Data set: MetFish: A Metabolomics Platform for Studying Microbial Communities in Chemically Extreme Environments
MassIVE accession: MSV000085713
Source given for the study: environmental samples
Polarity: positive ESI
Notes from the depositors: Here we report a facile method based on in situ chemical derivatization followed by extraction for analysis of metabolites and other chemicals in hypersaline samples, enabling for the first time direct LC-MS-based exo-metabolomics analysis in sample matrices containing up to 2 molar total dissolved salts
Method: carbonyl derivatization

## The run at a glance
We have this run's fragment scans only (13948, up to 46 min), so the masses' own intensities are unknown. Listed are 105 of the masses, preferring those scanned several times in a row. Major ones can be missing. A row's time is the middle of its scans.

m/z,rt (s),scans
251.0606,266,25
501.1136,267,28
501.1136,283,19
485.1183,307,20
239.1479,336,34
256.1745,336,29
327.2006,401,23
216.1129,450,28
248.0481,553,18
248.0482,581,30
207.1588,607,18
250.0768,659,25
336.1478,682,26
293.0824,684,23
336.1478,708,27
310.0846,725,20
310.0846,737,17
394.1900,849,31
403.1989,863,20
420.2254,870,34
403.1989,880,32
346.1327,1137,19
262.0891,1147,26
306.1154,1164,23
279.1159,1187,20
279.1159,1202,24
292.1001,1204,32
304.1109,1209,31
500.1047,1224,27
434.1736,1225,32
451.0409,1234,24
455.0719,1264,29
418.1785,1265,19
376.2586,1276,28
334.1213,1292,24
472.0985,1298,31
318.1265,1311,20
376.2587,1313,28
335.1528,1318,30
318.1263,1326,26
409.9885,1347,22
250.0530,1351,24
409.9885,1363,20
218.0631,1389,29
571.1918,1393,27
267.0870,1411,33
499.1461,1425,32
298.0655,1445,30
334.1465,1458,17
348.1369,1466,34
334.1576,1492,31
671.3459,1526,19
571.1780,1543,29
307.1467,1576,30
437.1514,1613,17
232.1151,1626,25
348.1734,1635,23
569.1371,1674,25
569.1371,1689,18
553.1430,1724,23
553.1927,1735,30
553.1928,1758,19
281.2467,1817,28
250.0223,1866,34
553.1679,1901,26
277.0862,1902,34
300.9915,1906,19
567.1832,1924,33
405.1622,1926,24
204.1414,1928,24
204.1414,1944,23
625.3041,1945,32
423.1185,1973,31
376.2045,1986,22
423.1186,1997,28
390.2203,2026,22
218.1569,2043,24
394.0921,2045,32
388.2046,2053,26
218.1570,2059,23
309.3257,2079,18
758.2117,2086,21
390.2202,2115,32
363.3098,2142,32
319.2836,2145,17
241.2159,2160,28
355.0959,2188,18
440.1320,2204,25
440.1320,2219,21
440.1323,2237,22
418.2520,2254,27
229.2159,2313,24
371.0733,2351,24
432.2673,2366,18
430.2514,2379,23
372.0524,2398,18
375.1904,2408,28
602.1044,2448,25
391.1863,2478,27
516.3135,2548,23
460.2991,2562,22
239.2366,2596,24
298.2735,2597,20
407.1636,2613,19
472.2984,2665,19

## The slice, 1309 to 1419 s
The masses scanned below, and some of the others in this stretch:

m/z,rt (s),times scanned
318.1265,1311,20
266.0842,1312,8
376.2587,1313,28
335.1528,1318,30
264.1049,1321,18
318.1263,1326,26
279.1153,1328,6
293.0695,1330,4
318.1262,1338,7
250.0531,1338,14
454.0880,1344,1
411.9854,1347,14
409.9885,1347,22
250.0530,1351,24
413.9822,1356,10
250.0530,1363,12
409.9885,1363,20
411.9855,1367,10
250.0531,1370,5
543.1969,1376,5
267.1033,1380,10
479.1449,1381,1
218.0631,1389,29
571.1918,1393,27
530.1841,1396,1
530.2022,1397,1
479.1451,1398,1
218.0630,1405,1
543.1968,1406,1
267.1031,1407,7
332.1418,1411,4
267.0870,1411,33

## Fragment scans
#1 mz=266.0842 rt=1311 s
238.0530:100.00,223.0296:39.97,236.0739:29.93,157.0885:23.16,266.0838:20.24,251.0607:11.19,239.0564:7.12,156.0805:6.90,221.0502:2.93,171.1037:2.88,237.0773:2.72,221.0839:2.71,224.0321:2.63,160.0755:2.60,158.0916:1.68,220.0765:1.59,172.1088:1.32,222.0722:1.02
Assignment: Fragment formulas: 238.0530 C11H12NO3S+, 236.0739 C12H14NO2S+, 156.0805 C11H10N+. Ion formula probably C13H16NO3S+. Estimated probability 0.79.

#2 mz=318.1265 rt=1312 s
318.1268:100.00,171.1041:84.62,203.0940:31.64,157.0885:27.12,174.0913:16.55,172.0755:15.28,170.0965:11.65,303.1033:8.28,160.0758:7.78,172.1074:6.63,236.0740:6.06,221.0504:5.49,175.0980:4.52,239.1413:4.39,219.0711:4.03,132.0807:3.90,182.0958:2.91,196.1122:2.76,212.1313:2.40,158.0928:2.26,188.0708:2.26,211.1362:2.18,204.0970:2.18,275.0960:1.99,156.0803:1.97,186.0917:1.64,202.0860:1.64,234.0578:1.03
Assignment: Ion C16H20N3O2S+, likely [M+H]+ of C16H19N3O2S; structure open. Estimated probability 0.98. Class: Naphthalenes.

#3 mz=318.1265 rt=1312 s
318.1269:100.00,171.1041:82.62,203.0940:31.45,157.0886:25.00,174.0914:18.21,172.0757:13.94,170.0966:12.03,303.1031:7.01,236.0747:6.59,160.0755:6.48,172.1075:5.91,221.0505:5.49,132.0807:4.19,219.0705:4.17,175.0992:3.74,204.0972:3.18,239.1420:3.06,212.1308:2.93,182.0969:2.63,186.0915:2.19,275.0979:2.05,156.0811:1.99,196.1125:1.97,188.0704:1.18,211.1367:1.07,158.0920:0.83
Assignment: Assigned ions: 236.0747 C12H14NO2S+, 172.0757 C11H10NO+, 170.0966 C12H12N+, 160.0755 C10H10NO+. Ion C16H20N3O2S+, likely [M+H]+ of C16H19N3O2S; structure open. Estimated probability 0.98. Class: Naphthalenes.

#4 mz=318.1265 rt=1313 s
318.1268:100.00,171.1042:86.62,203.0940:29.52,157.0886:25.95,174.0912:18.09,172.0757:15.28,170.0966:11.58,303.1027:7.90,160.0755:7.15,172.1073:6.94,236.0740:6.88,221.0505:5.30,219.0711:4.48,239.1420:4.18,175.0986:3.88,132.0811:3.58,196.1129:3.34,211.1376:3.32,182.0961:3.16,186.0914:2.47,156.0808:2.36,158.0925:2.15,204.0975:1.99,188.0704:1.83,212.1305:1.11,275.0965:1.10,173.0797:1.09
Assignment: Assigned ions: 172.0757 C11H10NO+, 170.0966 C12H12N+, 160.0755 C10H10NO+. Ion C16H20N3O2S+, likely [M+H]+ of C16H19N3O2S; structure open. Estimated probability 0.98. Class: Naphthalenes.

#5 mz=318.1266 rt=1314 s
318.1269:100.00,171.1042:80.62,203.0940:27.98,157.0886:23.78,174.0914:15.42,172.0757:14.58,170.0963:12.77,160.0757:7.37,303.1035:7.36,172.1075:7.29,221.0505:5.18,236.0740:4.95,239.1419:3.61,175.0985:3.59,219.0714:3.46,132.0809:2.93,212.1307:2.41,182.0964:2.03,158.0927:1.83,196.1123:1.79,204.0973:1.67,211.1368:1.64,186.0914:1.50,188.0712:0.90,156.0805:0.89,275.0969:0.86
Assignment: Assigned product ions: 172.0757 C11H10NO+, 170.0963 C12H12N+. Ion C16H20N3O2S+, likely [M+H]+ of C16H19N3O2S; structure open. Estimated probability 0.98. Class: Naphthalenes.

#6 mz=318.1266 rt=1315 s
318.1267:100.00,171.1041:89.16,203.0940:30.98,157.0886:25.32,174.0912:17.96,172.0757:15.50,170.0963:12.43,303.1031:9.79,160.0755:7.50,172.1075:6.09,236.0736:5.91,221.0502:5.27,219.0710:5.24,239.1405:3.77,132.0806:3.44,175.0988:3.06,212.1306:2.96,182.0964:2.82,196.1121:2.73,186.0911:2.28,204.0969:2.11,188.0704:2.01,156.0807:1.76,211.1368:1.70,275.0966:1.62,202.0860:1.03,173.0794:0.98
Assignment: Peaks explained: 172.0757 C11H10NO+, 170.0963 C12H12N+. Ion C16H20N3O2S+, likely [M+H]+ of C16H19N3O2S; structure open. Estimated probability 0.98. Class: Naphthalenes.

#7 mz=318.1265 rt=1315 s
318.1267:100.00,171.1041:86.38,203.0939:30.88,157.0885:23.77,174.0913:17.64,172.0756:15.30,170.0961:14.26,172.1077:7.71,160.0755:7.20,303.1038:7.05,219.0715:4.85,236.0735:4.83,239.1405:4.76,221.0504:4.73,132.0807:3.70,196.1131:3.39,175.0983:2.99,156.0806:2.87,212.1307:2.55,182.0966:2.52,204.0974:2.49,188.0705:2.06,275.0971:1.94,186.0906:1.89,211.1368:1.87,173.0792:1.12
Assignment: Fragments: 236.0735 C12H14NO2S+, 172.0756 C11H10NO+, 170.0961 C12H12N+, 160.0755 C10H10NO+. Ion C16H20N3O2S+, likely [M+H]+ of C16H19N3O2S; structure open. Estimated probability 0.98. Class: Naphthalenes.

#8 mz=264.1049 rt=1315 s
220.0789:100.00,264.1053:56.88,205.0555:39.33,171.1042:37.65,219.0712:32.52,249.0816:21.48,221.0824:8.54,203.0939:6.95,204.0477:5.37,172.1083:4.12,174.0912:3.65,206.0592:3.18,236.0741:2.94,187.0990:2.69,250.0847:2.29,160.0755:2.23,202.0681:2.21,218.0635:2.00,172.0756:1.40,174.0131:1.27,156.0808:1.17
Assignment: Ion C14H18NO2S+, likely [M+H]+ of C14H17NO2S; structure open. Estimated probability 0.96. Class: Naphthalenes.

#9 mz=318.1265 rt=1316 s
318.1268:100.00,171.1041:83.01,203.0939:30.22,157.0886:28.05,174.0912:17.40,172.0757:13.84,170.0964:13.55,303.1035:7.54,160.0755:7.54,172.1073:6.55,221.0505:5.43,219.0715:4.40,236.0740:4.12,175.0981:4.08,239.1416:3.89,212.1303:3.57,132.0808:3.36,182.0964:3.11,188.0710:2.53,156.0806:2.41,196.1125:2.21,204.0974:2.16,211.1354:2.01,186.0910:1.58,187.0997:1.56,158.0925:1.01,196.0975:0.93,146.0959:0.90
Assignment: Fragment formulas: 172.0757 C11H10NO+, 170.0964 C12H12N+, 160.0755 C10H10NO+. Ion C16H20N3O2S+, likely [M+H]+ of C16H19N3O2S; structure open. Estimated probability 0.98. Class: Naphthalenes.

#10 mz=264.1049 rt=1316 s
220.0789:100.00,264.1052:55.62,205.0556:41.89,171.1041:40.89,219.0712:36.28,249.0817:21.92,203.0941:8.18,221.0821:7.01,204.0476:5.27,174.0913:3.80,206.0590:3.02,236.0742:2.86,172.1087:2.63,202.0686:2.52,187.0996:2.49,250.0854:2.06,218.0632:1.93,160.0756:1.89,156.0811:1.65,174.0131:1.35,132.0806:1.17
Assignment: Ion C14H18NO2S+, likely [M+H]+ of C14H17NO2S; structure open. Estimated probability 0.96. Class: Naphthalenes.

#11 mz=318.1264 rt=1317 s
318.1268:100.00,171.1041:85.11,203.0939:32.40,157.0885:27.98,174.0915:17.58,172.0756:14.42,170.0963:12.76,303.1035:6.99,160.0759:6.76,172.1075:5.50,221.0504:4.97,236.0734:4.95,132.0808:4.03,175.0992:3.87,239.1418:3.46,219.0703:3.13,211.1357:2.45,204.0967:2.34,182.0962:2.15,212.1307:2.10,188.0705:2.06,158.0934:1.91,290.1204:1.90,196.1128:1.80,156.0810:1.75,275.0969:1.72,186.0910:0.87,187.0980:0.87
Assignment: Assigned ions: 236.0734 C12H14NO2S+, 172.0756 C11H10NO+, 170.0963 C12H12N+, 160.0759 C10H10NO+, 132.0808 C9H10N+. Ion C16H20N3O2S+, likely [M+H]+ of C16H19N3O2S; structure open. Estimated probability 0.98. Class: Naphthalenes.

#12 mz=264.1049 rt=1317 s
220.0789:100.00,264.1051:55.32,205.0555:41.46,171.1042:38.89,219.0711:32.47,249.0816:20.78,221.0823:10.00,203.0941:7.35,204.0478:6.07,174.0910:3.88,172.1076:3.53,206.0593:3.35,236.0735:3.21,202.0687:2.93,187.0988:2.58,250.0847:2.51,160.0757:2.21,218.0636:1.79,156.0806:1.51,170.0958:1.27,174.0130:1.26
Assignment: Peaks explained: 220.0789 C12H14NOS+, 204.0478 C11H10NOS+. Ion C14H18NO2S+, likely [M+H]+ of C14H17NO2S; structure open. Estimated probability 0.97. Class: Naphthalenes.

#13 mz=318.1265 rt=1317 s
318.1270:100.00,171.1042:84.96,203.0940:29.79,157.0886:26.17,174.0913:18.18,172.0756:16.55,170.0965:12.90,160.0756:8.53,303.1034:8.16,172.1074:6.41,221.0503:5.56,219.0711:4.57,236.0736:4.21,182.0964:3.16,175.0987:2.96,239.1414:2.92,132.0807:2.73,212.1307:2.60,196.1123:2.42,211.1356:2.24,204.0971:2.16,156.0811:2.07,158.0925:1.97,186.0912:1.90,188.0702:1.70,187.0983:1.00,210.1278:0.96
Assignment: Fragment formulas: 172.0756 C11H10NO+, 170.0965 C12H12N+. Ion C16H20N3O2S+, likely [M+H]+ of C16H19N3O2S; structure open. Estimated probability 0.98. Class: Naphthalenes.

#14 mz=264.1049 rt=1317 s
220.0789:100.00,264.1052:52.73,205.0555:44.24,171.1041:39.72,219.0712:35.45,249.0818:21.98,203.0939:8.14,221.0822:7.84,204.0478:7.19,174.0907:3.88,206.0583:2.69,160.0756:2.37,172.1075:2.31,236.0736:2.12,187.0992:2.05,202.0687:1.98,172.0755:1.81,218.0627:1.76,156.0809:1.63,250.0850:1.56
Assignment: Peaks explained: 220.0789 C12H14NOS+, 204.0478 C11H10NOS+. Ion C14H18NO2S+, likely [M+H]+ of C14H17NO2S; structure open. Estimated probability 0.96. Class: Naphthalenes.

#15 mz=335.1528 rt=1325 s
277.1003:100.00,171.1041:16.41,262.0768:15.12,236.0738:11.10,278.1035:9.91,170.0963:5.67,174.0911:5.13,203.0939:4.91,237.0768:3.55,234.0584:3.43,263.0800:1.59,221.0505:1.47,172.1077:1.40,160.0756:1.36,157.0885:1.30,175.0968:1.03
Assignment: Ion formula probably C16H23N4O2S+. Another ion of the same compound would help confirm this. Estimated probability 0.89.

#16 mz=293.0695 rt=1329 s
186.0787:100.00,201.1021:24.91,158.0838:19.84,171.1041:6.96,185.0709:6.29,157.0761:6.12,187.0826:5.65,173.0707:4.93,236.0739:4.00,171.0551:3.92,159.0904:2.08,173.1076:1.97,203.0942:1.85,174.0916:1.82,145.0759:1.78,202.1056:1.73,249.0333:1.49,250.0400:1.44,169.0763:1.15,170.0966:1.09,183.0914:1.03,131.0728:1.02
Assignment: Peaks explained: 201.1021 C12H13N2O+, 185.0709 C11H9N2O+, 157.0761 C10H9N2+. Ion formula probably C12H13N4O3S+. Estimated probability 0.61.

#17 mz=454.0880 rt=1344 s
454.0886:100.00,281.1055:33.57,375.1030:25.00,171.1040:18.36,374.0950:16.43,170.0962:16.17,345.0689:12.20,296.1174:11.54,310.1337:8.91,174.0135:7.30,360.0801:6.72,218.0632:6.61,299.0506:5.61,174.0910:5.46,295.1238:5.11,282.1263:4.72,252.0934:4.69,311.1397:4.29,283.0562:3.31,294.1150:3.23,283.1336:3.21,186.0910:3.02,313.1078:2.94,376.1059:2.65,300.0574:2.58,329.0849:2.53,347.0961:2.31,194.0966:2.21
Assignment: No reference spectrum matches. Candidate ion formulas, none certain: C22H20N3O4S2+ 0.10.

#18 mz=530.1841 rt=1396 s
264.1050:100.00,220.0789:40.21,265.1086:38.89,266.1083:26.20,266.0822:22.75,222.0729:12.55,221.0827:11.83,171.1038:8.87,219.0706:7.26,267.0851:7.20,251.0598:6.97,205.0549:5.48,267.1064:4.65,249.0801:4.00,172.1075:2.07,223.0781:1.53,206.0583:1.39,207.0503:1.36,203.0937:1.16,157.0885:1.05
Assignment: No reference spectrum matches. Candidate ion formulas, none certain: C27H32NO8S+ 0.32.

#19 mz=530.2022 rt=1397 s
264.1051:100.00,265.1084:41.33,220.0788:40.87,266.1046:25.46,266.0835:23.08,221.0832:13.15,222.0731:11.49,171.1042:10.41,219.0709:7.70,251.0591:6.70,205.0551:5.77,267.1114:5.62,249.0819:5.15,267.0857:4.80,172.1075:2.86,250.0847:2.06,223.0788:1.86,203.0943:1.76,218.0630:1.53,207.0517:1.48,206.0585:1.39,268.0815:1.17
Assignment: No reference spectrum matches. Candidate ion formulas, none certain: C27H32NO10+ 0.28.

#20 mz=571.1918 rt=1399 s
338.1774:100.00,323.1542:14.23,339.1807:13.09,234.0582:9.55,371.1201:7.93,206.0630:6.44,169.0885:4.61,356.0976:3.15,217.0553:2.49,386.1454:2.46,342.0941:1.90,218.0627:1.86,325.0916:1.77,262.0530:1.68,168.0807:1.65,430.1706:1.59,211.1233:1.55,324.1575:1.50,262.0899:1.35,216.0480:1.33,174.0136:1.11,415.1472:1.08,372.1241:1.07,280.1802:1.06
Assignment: Ion C29H35N2O6S2+, likely [M+H]+ of C29H34N2O6S2; structure open. Estimated probability 0.79.

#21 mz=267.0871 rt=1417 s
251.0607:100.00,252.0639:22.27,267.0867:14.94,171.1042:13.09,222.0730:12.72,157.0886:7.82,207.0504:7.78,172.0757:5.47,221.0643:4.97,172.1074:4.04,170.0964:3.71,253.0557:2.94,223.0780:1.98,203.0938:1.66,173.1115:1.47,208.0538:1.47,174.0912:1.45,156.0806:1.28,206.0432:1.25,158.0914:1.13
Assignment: Ion C13H16NO3S+, likely [M+H]+ of C13H15NO3S; structure open. Estimated probability 0.82. Class: Naphthalenes. What was isolated is the M+1 isotope of that ion.

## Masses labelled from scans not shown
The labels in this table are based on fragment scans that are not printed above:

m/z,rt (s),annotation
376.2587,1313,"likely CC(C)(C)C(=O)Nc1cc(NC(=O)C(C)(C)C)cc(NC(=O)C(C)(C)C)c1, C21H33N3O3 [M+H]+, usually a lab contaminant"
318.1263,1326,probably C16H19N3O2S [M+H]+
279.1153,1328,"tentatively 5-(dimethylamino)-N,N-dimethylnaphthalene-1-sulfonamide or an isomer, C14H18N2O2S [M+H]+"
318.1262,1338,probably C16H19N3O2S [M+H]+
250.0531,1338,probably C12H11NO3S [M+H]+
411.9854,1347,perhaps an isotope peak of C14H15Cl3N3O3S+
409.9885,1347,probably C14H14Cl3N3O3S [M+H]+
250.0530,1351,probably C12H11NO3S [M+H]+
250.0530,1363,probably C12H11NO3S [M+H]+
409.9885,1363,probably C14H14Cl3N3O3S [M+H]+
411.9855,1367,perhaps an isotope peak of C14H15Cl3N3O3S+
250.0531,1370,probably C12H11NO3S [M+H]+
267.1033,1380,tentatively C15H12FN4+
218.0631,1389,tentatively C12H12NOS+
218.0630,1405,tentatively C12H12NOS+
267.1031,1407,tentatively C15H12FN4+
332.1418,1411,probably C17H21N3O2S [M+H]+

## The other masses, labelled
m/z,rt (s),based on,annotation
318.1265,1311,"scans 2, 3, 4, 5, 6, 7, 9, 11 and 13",probably C16H19N3O2S [M+H]+
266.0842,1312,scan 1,tentatively C13H16NO3S+
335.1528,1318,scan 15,tentatively C16H23N4O2S+
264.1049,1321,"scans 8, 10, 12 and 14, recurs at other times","probably C14H17NO2S [M+H]+ (perhaps background, or a peak's tail)"
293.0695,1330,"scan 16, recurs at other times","tentatively C12H13N4O3S+ (perhaps background, or a peak's tail)"
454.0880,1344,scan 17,no label
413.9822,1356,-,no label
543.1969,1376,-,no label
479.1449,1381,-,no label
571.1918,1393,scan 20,probably C29H34N2O6S2 [M+H]+
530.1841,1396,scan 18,no label
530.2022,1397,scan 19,no label
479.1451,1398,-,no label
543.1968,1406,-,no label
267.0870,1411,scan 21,perhaps an isotope peak of C13H16NO3S+